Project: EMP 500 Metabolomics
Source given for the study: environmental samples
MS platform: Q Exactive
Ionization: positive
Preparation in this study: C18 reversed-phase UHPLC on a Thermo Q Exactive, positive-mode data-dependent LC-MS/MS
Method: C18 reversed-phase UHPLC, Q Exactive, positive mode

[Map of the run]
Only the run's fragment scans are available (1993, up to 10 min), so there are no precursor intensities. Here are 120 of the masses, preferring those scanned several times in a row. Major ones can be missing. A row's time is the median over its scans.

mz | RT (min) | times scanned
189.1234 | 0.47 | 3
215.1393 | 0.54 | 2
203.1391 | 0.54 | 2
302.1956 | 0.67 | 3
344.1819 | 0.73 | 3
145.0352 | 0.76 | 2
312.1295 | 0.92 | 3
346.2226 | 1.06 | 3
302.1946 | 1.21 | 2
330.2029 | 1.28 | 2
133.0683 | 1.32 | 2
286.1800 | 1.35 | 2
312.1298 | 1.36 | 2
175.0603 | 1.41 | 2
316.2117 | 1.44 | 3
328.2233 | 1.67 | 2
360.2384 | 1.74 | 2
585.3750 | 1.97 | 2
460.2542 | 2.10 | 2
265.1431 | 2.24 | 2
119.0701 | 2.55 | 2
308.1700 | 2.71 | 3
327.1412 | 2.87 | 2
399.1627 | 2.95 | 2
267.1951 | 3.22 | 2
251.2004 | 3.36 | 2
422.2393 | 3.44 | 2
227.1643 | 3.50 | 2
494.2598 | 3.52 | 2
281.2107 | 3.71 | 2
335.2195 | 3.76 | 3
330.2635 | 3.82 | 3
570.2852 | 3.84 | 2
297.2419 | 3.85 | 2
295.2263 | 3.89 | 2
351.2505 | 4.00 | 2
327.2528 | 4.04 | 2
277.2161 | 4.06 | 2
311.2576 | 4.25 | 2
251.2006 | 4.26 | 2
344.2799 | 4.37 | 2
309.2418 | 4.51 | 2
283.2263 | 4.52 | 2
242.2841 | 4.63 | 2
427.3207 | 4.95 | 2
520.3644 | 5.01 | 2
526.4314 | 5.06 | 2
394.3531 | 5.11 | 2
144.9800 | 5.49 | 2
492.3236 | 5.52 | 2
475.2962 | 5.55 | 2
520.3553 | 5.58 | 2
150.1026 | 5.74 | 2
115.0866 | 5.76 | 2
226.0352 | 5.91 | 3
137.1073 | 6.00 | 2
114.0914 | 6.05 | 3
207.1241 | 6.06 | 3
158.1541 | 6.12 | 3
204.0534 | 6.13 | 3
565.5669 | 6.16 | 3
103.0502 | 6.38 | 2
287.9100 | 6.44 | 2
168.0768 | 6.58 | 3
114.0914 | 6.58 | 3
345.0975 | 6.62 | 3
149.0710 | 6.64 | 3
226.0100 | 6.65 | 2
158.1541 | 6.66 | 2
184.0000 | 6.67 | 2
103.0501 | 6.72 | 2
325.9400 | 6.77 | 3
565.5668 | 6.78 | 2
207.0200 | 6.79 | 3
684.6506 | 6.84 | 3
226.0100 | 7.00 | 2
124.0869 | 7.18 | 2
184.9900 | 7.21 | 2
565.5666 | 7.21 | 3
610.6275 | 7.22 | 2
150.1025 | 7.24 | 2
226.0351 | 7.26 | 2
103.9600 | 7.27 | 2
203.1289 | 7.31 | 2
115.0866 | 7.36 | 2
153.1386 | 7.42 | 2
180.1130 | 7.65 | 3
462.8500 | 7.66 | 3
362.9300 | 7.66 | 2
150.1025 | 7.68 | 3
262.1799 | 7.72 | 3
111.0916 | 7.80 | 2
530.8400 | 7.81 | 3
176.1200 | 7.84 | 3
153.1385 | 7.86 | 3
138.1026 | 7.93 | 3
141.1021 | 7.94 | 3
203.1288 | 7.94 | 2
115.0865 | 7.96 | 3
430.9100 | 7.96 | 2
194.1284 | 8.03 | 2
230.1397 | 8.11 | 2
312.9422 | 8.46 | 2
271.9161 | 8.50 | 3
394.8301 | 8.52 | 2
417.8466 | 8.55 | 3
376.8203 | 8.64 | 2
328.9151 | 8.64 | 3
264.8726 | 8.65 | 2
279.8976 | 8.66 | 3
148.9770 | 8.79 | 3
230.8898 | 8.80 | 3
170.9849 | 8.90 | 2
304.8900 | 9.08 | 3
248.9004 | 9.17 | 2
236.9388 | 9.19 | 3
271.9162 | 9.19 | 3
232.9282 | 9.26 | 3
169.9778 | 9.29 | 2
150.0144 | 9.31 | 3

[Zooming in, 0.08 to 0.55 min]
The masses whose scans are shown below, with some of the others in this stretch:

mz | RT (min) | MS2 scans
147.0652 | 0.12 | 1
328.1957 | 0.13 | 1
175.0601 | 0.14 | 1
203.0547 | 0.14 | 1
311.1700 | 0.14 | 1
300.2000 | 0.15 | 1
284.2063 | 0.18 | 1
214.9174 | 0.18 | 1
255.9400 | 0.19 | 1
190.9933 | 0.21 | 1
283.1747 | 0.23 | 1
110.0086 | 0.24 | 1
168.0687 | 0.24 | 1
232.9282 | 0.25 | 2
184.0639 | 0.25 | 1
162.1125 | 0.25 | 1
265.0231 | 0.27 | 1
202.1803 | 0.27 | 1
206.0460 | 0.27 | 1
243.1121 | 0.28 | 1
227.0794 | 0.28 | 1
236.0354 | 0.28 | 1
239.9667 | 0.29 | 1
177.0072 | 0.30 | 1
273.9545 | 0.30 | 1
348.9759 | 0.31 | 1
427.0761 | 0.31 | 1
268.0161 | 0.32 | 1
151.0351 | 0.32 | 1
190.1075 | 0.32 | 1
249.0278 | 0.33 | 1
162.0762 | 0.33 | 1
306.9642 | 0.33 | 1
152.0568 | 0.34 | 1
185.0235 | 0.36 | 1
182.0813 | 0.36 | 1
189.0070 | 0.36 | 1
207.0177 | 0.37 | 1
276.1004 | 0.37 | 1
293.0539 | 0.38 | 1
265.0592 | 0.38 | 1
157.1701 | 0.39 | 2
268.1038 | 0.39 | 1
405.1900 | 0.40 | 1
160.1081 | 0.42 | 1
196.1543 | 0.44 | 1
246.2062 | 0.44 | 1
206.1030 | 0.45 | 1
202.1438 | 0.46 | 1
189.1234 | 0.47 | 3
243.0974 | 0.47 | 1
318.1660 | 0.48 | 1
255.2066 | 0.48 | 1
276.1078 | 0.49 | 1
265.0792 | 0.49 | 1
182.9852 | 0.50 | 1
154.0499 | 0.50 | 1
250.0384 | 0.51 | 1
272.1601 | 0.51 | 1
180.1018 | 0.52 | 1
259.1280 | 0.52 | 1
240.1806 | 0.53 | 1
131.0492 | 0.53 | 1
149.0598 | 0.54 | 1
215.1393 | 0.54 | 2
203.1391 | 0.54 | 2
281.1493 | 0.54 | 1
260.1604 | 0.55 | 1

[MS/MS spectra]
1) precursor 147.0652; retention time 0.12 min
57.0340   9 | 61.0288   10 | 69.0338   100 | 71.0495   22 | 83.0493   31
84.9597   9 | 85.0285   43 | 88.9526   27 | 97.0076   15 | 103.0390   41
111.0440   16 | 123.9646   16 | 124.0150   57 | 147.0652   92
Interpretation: Composition C6H11O4+; not identified further. May be an in-source fragment. (p = 1.00).
Peak assignments: 57.0340 = C3H5O+ (C3H6O3 lost) | 61.0288 = C2H5O2+ (C4H6O2 lost) | 69.0338 = C4H5O+ (C2H6O3 lost) | 71.0495 = C4H7O+ (C2H4O3 lost) | 83.0493 = C5H7O+ (CH2O2 + H2O lost) | 85.0285 = C4H5O2+ (C2H6O2 lost) | 103.0390 = C4H7O3+ (C2H4O lost) | 111.0440 = C6H7O2+ (2 H2O lost) | 147.0652 = precursor

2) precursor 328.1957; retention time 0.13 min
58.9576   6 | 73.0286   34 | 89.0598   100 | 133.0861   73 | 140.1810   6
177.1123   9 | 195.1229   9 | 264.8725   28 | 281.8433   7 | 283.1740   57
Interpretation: [M+NH4]+ of C13H26O8, probably O=COCCOCCOCCOCCOCCOCCO. (p = 0.74). Class: Carboxylic acids and derivatives.
Peak assignments: 73.0286 = C3H5O2+ | 89.0598 = C4H9O2+ | 133.0861 = C6H13O3+ | 177.1123 = C8H17O4+ | 195.1229 = C8H19O5+ | 283.1740 = C12H27O7+ (CH3NO lost)
Ranked candidates for C13H26O8 [M+NH4]+: O=COCCOCCOCCOCCOCCOCCO, p=74% | not listed, p=26%

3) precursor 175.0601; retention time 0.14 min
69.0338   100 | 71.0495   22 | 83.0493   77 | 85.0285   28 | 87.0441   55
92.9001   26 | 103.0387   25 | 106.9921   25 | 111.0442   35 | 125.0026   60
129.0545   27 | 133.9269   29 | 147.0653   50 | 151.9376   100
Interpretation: Composition C7H11O5+; not identified further. (p = 0.99).
Peak assignments: 69.0338 = C4H5O+ | 71.0495 = C4H7O+ | 83.0493 = C5H7O+ (C2H4O4 lost) | 85.0285 = C4H5O2+ (C3H6O3 lost) | 87.0441 = C4H7O2+ (C3H4O3 lost) | 103.0387 = C4H7O3+ (C3H4O2 lost) | 111.0442 = C6H7O2+ (CH2O2 + H2O lost) | 129.0545 = C6H9O3+ (CH2O2 lost) | 147.0653 = C6H11O4+ (CO lost)
Ranked candidates: O=COC1COC2C(O)COC12 as [M+H]+, p=29% | O=COC(CO)C1OCC(O)C1O as [M+H-H2O]+, p=6% | [2-(3,4-dihydroxyoxolan-2-yl)-2-hydroxyethyl] formate, O=COCC(O)C1OCC(O)C1O as [M+H-H2O]+, p=3% | not listed, p=62%

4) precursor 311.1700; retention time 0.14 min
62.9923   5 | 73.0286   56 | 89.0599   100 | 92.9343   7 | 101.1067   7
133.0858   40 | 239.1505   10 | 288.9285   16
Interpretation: Elutes with scan 2, and the two masses fit one molecule, C13H26O8, as [M+NH4]+ there and [M+H]+ here. The ion is then C13H27O8+.
Peak assignments: 73.0286 = C3H5O2+ | 89.0599 = C4H9O2+ | 133.0858 = C6H13O3+ | 239.1505 = C10H23O6+ (C3H4O2 lost)
Ranked candidates for C13H26O8 [M+H]+: O=COCCOCCOCCOCCOCCOCCO, p=58% | O=C(O)CCOCCOCCOCCOCCOCCO, p=3% | not listed, p=39%

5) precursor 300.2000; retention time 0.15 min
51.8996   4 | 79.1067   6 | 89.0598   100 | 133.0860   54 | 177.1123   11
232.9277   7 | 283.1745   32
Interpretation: C12H26O7, seen as [M+NH4]+; assigned to Hexaethylene glycol, OCCOCCOCCOCCOCCOCCO. (p = 0.93). Class: Organooxygen compounds.
Peak assignments: 89.0598 = C4H9O2+ | 133.0860 = C6H13O3+ | 283.1745 = C12H27O7+ (NH3 lost)
Ranked candidates for C12H26O7 [M+NH4]+: Hexaethylene glycol, OCCOCCOCCOCCOCCOCCO, p=93% | not listed, p=7%

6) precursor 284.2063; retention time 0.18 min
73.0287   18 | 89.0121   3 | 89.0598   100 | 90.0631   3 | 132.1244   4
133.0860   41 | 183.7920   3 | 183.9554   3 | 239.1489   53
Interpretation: Ion C12H30NO6+, likely [M+NH4]+ of C12H26O6; structure open. (p = 0.91). Class: Organooxygen compounds.
Peak assignments: 73.0287 = C3H5O2+ | 89.0598 = C4H9O2+ | 133.0860 = C6H13O3+ | 239.1489 = C10H23O6+ (C2H7N lost)
Ranked candidates for C12H26O6 [M+NH4]+: 3,6,9,12,15-Pentaoxaheptadecan-1-ol, CCOCCOCCOCCOCCOCCO, p=54% | not listed, p=46%

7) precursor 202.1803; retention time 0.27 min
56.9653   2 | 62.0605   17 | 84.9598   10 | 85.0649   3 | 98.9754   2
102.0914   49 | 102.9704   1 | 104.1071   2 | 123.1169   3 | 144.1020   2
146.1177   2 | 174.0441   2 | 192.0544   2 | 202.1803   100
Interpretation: Formula C11H23NO2, ion [M+H]+. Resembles 4-Hydroxy-1-(2-hydroxyethyl)-2,2,6,6-tetramethylpiperidine (N1(CCO)C(C)(C)CC(O)CC1(C)C) but not peak for peak; possibly an isomer.
Peak assignments: 62.0605 = C2H8NO+ | 85.0649 = C5H9O+ | 102.0914 = C5H12NO+ | 123.1169 = C9H15+ | 146.1177 = C7H16NO2+ (C4H8 lost) | 202.1803 = precursor

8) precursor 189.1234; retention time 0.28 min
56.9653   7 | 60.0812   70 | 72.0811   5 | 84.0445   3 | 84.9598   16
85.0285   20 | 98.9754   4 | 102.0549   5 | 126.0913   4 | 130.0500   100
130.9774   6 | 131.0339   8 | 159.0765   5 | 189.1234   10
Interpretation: Composition C8H17N2O3+; not identified further. (p = 1.00).
Peak assignments: 60.0812 = C3H10N+ | 72.0811 = C4H10N+ | 85.0285 = C4H5O2+ | 102.0549 = C4H8NO2+ (C4H9NO lost) | 126.0913 = C7H12NO+ (CH5NO2 lost) | 130.0500 = C5H8NO3+ (C3H9N lost) | 159.0765 = C6H11N2O3+ (C2H6 lost) | 189.1234 = precursor
Ranked candidates for C8H16N2O3 [M+H]+: DIBOA tetrahexose, C[N+](C)(C)C(CCC(N)=O)C(=O)[O-], p=23% | (3-carboxy-2-formamidopropyl)-trimethylazanium, C[N+](C)(C)CC(CC(=O)[O-])NC=O, p=4% | not listed, p=73%

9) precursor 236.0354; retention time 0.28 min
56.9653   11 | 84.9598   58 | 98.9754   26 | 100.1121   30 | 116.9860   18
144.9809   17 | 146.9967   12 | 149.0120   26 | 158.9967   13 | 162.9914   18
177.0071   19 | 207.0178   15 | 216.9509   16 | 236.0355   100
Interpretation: Not annotated.

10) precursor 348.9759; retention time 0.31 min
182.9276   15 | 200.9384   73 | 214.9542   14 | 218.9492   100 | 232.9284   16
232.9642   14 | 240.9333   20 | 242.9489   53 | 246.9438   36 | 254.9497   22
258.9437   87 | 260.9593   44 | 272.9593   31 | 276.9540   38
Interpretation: Likely inorganic or metal-containing ion. (p = 0.80)

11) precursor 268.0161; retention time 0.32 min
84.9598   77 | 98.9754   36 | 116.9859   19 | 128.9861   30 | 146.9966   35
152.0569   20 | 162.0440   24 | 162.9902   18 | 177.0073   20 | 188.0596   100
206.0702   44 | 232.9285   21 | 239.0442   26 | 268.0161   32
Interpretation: Neutral losses: SO3 to 188.0596.

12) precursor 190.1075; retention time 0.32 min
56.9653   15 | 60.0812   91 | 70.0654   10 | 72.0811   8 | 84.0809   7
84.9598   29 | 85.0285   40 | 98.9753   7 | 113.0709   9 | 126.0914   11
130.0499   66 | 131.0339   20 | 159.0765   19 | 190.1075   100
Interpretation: Composition C8H16NO4+; not identified further. (p = 1.00).
Peak assignments: 60.0812 = C3H10N+ | 70.0654 = C4H8N+ | 72.0811 = C4H10N+ | 84.0809 = C5H10N+ | 85.0285 = C4H5O2+ | 126.0914 = C7H12NO+ (CH2O2 + H2O lost) | 130.0499 = C5H8NO3+ (C3H8O lost) | 131.0339 = C5H7O4+ (C3H9N lost) | 190.1075 = precursor

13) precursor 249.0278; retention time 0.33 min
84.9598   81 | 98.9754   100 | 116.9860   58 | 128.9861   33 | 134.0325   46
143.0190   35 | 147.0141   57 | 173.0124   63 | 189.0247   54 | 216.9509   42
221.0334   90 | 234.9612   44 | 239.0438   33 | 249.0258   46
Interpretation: Neutral losses: CO to 221.0334, C5H8O4 to 116.9860.

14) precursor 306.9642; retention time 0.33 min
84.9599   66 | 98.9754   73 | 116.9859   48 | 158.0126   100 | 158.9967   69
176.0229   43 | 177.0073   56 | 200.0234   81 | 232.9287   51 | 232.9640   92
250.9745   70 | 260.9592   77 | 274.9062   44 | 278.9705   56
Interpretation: Neutral losses: CO to 278.9705, CH2O2 to 260.9592, C2H2O3 to 232.9640.

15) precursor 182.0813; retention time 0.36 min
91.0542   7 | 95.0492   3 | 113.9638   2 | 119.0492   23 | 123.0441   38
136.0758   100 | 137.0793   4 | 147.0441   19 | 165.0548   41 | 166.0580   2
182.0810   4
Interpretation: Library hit: Tyrosine; C9H11NO3; [M+H]+; NC(Cc1ccc(O)cc1)C(=O)O. Belongs to Organic acids and derivatives > Carboxylic acids and derivatives.
Peak assignments: 91.0542 = C7H7+ (C2H5NO3 lost) | 95.0492 = C6H7O+ (C3H5NO2 lost) | 119.0492 = C8H7O+ (CH5NO2 lost) | 123.0441 = C7H7O2+ (C2H5NO lost) | 136.0758 = C8H10NO+ (CH2O2 lost) | 147.0441 = C9H7O2+ (H2O + NH3 lost) | 165.0548 = C9H9O3+ (NH3 lost) | 182.0810 = precursor

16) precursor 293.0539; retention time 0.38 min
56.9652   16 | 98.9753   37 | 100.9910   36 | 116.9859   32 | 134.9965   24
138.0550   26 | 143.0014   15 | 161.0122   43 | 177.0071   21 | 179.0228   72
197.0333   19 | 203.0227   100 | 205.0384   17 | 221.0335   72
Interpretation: Reads as calcium adduct ion (CaC9H17O8+). (p = 0.77)

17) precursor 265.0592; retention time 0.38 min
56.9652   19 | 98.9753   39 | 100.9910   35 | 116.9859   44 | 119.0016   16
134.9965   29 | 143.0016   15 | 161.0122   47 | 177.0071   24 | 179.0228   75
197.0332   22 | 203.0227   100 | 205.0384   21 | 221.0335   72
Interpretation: Reads as calcium adduct ion (CaC8H17O7+). (p = 0.67)

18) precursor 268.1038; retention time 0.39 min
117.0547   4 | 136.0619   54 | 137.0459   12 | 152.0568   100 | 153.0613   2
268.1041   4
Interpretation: Ion C10H14N5O4+, likely [M+H]+ of C10H13N5O4; structure open. (p = 0.98). Class: Purine nucleosides.
Peak assignments: 136.0619 = C5H6N5+ | 137.0459 = C5H5N4O+ | 152.0568 = C5H6N5O+ | 268.1041 = precursor
Ranked candidates for C10H13N5O4 [M+H]+: 2'-Deoxyguanosine, N=c1nc(O)c2ncn(C3CC(O)C(CO)O3)c2[nH]1, p=14% | not listed, p=86%

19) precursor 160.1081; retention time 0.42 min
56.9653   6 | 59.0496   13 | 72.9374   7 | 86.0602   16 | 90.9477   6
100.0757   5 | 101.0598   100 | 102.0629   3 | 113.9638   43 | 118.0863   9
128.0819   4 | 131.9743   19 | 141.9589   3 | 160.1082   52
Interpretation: Ion C6H14N3O2+, likely [M+H]+ of C6H13N3O2; structure open. (p = 0.99). Class: Carboxylic acids and derivatives.
Peak assignments: 59.0496 = C3H7O+ | 86.0602 = C4H8NO+ (C2H6N2O lost) | 100.0757 = C5H10NO+ (CH4N2O lost) | 101.0598 = C5H9O2+ (CH5N3 lost) | 118.0863 = C5H12NO2+ (CH2N2 lost) | 128.0819 = C5H10N3O+ (CH4O lost) | 160.1082 = precursor
Ranked candidates for C6H13N3O2 [M+H]+: Guanidinobutyric acid methyl ester, COC(=O)CCCNC(=N)N, p=36% | not listed, p=64%

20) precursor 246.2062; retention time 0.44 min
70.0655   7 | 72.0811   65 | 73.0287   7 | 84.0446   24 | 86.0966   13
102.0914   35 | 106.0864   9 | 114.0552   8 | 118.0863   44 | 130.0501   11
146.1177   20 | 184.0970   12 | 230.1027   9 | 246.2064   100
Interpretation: Composition C13H28NO3+; not identified further. (p = 0.99).
Peak assignments: 70.0655 = C4H8N+ | 72.0811 = C4H10N+ | 73.0287 = C3H5O2+ | 84.0446 = C4H6NO+ | 86.0966 = C5H12N+ | 102.0914 = C5H12NO+ | 106.0864 = C4H12NO2+ | 114.0552 = C5H8NO2+ | 118.0863 = C5H12NO2+ | 146.1177 = C7H16NO2+ | 246.2064 = precursor

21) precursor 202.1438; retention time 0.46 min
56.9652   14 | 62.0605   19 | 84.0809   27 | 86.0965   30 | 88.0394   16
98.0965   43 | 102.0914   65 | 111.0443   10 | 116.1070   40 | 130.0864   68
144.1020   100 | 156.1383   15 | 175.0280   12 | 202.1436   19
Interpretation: Ion C10H20NO3+, likely [M+H]+ of C10H19NO3; structure open. (p = 0.93). Class: Carboxylic acids and derivatives.
Peak assignments: 62.0605 = C2H8NO+ | 84.0809 = C5H10N+ | 86.0965 = C5H12N+ | 88.0394 = C3H6NO2+ | 98.0965 = C6H12N+ | 102.0914 = C5H12NO+ | 111.0443 = C6H7O2+ | 116.1070 = C6H14NO+ (C4H6O2 lost) | 130.0864 = C6H12NO2+ (C4H8O lost) | 144.1020 = C7H14NO2+ (C3H6O lost) | 156.1383 = C9H18NO+ (CH2O2 lost) | 202.1436 = precursor
Ranked candidates for C10H19NO3 [M+H]+: CC(=O)CC(C)NC(C(=O)O)C(C)C, p=33% | CCCC(NC(C)CC(C)=O)C(=O)O (in silico), p=5% | CC(=O)CCNC(CC(C)C)C(=O)O (in silico), p=4% | not listed, p=58%

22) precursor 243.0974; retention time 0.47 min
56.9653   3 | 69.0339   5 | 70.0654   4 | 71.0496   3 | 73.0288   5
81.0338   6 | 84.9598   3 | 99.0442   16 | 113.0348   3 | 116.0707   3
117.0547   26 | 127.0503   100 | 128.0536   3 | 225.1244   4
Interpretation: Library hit: Thymidine; C10H14N2O5; [M+H]+; Cc1cn(C2CC(O)C(CO)O2)c(=O)[nH]c1=O. (Nucleosides, nucleotides, and analogues > Pyrimidine nucleosides).
Peak assignments: 69.0339 = C4H5O+ | 71.0496 = C4H7O+ | 73.0288 = C3H5O2+ | 81.0338 = C5H5O+ | 99.0442 = C5H7O2+ | 117.0547 = C5H9O3+ | 127.0503 = C5H7N2O2+

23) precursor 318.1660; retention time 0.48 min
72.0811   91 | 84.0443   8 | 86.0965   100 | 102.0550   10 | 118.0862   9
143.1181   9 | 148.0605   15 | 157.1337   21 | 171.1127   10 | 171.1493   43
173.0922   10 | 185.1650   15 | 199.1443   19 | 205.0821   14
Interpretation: Ion C13H24N3O6+, likely [M+H]+ of C13H23N3O6; structure open. (p = 0.98).
Peak assignments: 72.0811 = C4H10N+ | 84.0443 = C4H6NO+ | 86.0965 = C5H12N+ | 102.0550 = C4H8NO2+ | 118.0862 = C5H12NO2+ | 143.1181 = C7H15N2O+ | 148.0605 = C5H10NO4+ | 157.1337 = C8H17N2O+ | 171.1127 = C8H15N2O2+ | 171.1493 = C9H19N2O+ | 173.0922 = C7H13N2O3+ | 185.1650 = C10H21N2O+ | 199.1443 = C10H19N2O2+ | 205.0821 = C7H13N2O5+
Ranked candidates for C13H23N3O6 [M+H]+: Ala-Val-Glu, CC(N)C(=O)NC(C(=O)NC(CCC(=O)O)C(=O)O)C(C)C, p=9% | Val-Ala-Glu, CC(NC(=O)C(N)C(C)C)C(=O)NC(CCC(=O)O)C(=O)O, p=7% | Gly-Ile-Glu, CCC(C)C(NC(=O)CN)C(=O)NC(CCC(=O)O)C(=O)O, p=3% | not listed, p=81%

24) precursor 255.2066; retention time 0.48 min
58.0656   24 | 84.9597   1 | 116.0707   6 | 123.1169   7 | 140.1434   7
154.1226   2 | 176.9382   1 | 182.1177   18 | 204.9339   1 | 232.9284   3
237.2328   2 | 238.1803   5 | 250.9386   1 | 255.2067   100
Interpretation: Composition C14H27N2O2+; not identified further. (p = 0.99).
Peak assignments: 58.0656 = C3H8N+ | 116.0707 = C5H10NO2+ | 123.1169 = C9H15+ | 140.1434 = C9H18N+ | 154.1226 = C9H16NO+ | 182.1177 = C10H16NO2+ (C4H11N lost) | 238.1803 = C14H24NO2+ (NH3 lost) | 255.2067 = precursor

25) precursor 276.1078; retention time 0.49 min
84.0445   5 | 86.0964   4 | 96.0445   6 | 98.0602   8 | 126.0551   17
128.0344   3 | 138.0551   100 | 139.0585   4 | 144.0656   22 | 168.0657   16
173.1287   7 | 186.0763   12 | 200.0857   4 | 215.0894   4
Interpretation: [M+H-H2O]+ of C11H19NO8, probably N-Acetylmuramic Acid, CC(=O)NC1C(O)OC(CO)C(O)C1OC(C)C(=O)O. (p = 0.76). Class: Organooxygen compounds.
Peak assignments: 84.0445 = C4H6NO+ | 96.0445 = C5H6NO+ | 98.0602 = C5H8NO+ | 126.0551 = C6H8NO2+ | 138.0551 = C7H8NO2+ | 144.0656 = C6H10NO3+ | 168.0657 = C8H10NO3+ | 186.0763 = C8H12NO4+ (C3H6O3 lost)
Ranked candidates: N-Acetylmuramic Acid, CC(=O)NC1C(O)OC(CO)C(O)C1OC(C)C(=O)O as [M+H-H2O]+, p=76% | CC(O)=NC1C2OCC(O2)C(O)C1OC(C)C(=O)O as [M+H]+, p=13% | not listed, p=11%

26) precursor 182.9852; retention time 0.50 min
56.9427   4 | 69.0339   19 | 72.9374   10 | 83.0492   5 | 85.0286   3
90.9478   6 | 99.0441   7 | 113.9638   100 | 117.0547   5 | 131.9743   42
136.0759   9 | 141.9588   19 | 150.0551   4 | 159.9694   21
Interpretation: Likely inorganic or metal-containing ion. (p = 0.80)

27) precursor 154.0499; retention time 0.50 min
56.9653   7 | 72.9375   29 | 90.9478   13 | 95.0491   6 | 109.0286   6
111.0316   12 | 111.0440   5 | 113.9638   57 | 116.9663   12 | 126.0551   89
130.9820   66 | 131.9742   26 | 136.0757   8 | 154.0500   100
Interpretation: Composition C7H8NO3+; not identified further. A better scan would help confirm this.

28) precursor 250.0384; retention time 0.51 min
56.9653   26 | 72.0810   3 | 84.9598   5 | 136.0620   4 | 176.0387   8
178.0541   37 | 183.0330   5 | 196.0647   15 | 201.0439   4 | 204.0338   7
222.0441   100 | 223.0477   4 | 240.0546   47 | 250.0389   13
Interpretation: Reads as calcium adduct ion (CaC10H12NO4+). (p = 0.94)

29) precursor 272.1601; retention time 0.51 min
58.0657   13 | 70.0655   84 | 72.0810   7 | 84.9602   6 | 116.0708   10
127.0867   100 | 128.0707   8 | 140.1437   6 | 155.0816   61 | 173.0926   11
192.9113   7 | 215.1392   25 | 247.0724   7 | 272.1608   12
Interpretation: Tentatively Gly-Pro-Val, CC(C)C(NC(=O)C1CCCN1C(=O)CN)C(=O)O or a related isomer (C12H21N3O4, [M+H]+). (p = 0.66). Class: Polypeptides.
Peak assignments: 58.0657 = C3H8N+ | 70.0655 = C4H8N+ | 72.0810 = C4H10N+ | 116.0708 = C5H10NO2+ | 127.0867 = C6H11N2O+ | 128.0707 = C6H10NO2+ | 140.1437 = C9H18N+ | 155.0816 = C7H11N2O2+ | 173.0926 = C7H13N2O3+ (C5H9NO lost) | 215.1392 = C10H19N2O3+ (C2H3NO lost) | 272.1608 = precursor

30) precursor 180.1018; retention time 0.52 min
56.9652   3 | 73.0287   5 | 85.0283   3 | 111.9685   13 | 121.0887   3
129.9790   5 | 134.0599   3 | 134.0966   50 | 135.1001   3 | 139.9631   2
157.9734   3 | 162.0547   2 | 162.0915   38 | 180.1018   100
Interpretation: Ion C10H14NO2+, likely [M+H]+ of C10H13NO2; structure open. (p = 0.84).
Peak assignments: 73.0287 = C3H5O2+ | 85.0283 = C4H5O2+ (C6H9N lost) | 134.0599 = C8H8NO+ (C2H6O lost) | 134.0966 = C9H12N+ (CH2O2 lost) | 162.0915 = C10H12NO+ (H2O lost) | 180.1018 = precursor

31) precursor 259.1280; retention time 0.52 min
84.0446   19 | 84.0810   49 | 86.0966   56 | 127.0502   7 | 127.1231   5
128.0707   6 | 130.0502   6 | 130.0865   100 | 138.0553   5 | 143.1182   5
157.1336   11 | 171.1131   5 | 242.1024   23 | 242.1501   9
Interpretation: Ion C11H19N2O5+, likely [M+H]+ of C11H18N2O5; structure open. (p = 0.92). Class: Carboxylic acids and derivatives.
Peak assignments: 84.0446 = C4H6NO+ | 84.0810 = C5H10N+ | 86.0966 = C5H12N+ | 127.0502 = C5H7N2O2+ | 127.1231 = C7H15N2+ | 128.0707 = C6H10NO2+ | 130.0502 = C5H8NO3+ | 130.0865 = C6H12NO2+ | 138.0553 = C7H8NO2+ | 143.1182 = C7H15N2O+ | 157.1336 = C8H17N2O+ | 171.1131 = C8H15N2O2+ (C3H4O3 lost) | 242.1024 = C11H16NO5+ (NH3 lost)

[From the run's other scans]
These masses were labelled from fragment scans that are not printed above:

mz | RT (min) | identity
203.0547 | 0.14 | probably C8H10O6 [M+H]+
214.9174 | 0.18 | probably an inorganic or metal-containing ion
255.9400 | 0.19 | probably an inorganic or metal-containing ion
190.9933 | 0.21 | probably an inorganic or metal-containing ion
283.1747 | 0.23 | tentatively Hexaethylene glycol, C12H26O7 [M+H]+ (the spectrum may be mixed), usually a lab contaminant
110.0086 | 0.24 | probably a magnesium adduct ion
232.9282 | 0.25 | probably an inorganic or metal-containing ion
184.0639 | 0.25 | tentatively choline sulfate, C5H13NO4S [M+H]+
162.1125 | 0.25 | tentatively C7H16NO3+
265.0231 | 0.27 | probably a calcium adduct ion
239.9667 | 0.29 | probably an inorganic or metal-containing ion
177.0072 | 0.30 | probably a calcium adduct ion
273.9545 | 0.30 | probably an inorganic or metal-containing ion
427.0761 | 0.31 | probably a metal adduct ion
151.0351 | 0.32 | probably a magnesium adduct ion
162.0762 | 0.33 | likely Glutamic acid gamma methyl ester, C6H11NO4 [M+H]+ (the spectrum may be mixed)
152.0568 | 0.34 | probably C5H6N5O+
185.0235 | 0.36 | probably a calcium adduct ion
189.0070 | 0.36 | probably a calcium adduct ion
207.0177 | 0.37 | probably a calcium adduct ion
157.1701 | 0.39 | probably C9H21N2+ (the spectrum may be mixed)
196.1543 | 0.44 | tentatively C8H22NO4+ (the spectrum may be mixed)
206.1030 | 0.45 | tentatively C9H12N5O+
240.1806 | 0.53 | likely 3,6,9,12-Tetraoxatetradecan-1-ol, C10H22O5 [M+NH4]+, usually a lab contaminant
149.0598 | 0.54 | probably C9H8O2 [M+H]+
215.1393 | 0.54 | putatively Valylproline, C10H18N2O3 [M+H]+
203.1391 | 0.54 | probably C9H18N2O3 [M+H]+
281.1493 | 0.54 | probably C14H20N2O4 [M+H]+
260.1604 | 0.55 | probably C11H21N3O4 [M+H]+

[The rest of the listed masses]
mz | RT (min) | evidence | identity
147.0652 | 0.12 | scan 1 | C6H11O4+
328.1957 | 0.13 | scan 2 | likely O=COCCOCCOCCOCCOCCOCCO, C13H26O8 [M+NH4]+, usually a lab contaminant
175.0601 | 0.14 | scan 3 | C7H11O5+
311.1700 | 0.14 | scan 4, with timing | probably [M+H]+ of the molecule that gives 328.1957 (likely O=COCCOCCOCCOCCOCCOCCO), usually a lab contaminant
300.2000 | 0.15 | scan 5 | Hexaethylene glycol, C12H26O7 [M+NH4]+, usually a lab contaminant
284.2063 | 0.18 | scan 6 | probably C12H26O6 [M+NH4]+
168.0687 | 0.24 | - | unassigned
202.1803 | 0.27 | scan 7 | tentatively 4-Hydroxy-1-(2-hydroxyethyl)-2,2,6,6-tetramethylpiperidine or an isomer, C11H23NO2 [M+H]+, usually a lab contaminant
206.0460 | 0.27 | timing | probably [M+Na]+ of the molecule that gives 184.0639 (tentatively choline sulfate)
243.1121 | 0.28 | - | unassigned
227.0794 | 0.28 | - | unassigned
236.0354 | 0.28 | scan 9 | unassigned
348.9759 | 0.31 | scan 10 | probably an inorganic or metal-containing ion
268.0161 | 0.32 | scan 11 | unassigned
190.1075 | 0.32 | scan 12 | C8H16NO4+
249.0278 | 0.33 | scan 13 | unassigned
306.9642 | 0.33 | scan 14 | unassigned
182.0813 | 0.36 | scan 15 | putatively Tyrosine, C9H11NO3 [M+H]+
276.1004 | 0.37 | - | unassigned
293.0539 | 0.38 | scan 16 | probably a calcium adduct ion
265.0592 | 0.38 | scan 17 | probably a calcium adduct ion
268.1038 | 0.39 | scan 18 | probably C10H13N5O4 [M+H]+
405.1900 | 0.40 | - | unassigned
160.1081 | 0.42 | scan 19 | probably C6H13N3O2 [M+H]+
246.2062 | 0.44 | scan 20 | C13H28NO3+
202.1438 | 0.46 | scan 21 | probably C10H19NO3 [M+H]+
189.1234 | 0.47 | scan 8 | C8H17N2O3+
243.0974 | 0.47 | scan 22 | putatively Thymidine, C10H14N2O5 [M+H]+
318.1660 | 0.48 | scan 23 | probably C13H23N3O6 [M+H]+
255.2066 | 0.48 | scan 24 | C14H27N2O2+
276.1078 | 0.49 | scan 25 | likely N-Acetylmuramic Acid, C11H19NO8 [M+H-H2O]+
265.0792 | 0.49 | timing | probably [M+Na]+ of the molecule that gives 243.0974 (putatively Thymidine)
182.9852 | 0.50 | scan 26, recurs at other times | probably an inorganic or metal-containing ion (perhaps background, or a peak's tail)
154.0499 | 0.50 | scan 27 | probably C7H8NO3+
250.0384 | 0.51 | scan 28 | probably a calcium adduct ion
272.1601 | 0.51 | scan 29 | tentatively Gly-Pro-Val or an isomer, C12H21N3O4 [M+H]+
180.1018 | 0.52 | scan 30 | probably C10H13NO2 [M+H]+
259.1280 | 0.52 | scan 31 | probably C11H18N2O5 [M+H]+
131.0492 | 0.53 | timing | probably [M+H-H2O]+ of the molecule that gives 149.0598 (C9H8O2)

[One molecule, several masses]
- At 0.13 min, 2 masses probably come from one molecule, likely O=COCCOCCOCCOCCOCCOCCO (C13H26O8), usually a lab contaminant: 328.1957 [M+NH4]+ and 311.1700 [M+H]+.
- At 0.25 min, 2 masses probably come from one molecule, tentatively choline sulfate (C5H13NO4S): 184.0639 [M+H]+ and 206.0460 [M+Na]+.
- At 0.47 min, 2 masses probably come from one molecule, putatively Thymidine (C10H14N2O5): 243.0974 [M+H]+ and 265.0792 [M+Na]+.
- At 0.54 min, 2 masses probably come from one molecule, C9H8O2: 149.0598 [M+H]+ and 131.0492 [M+H-H2O]+.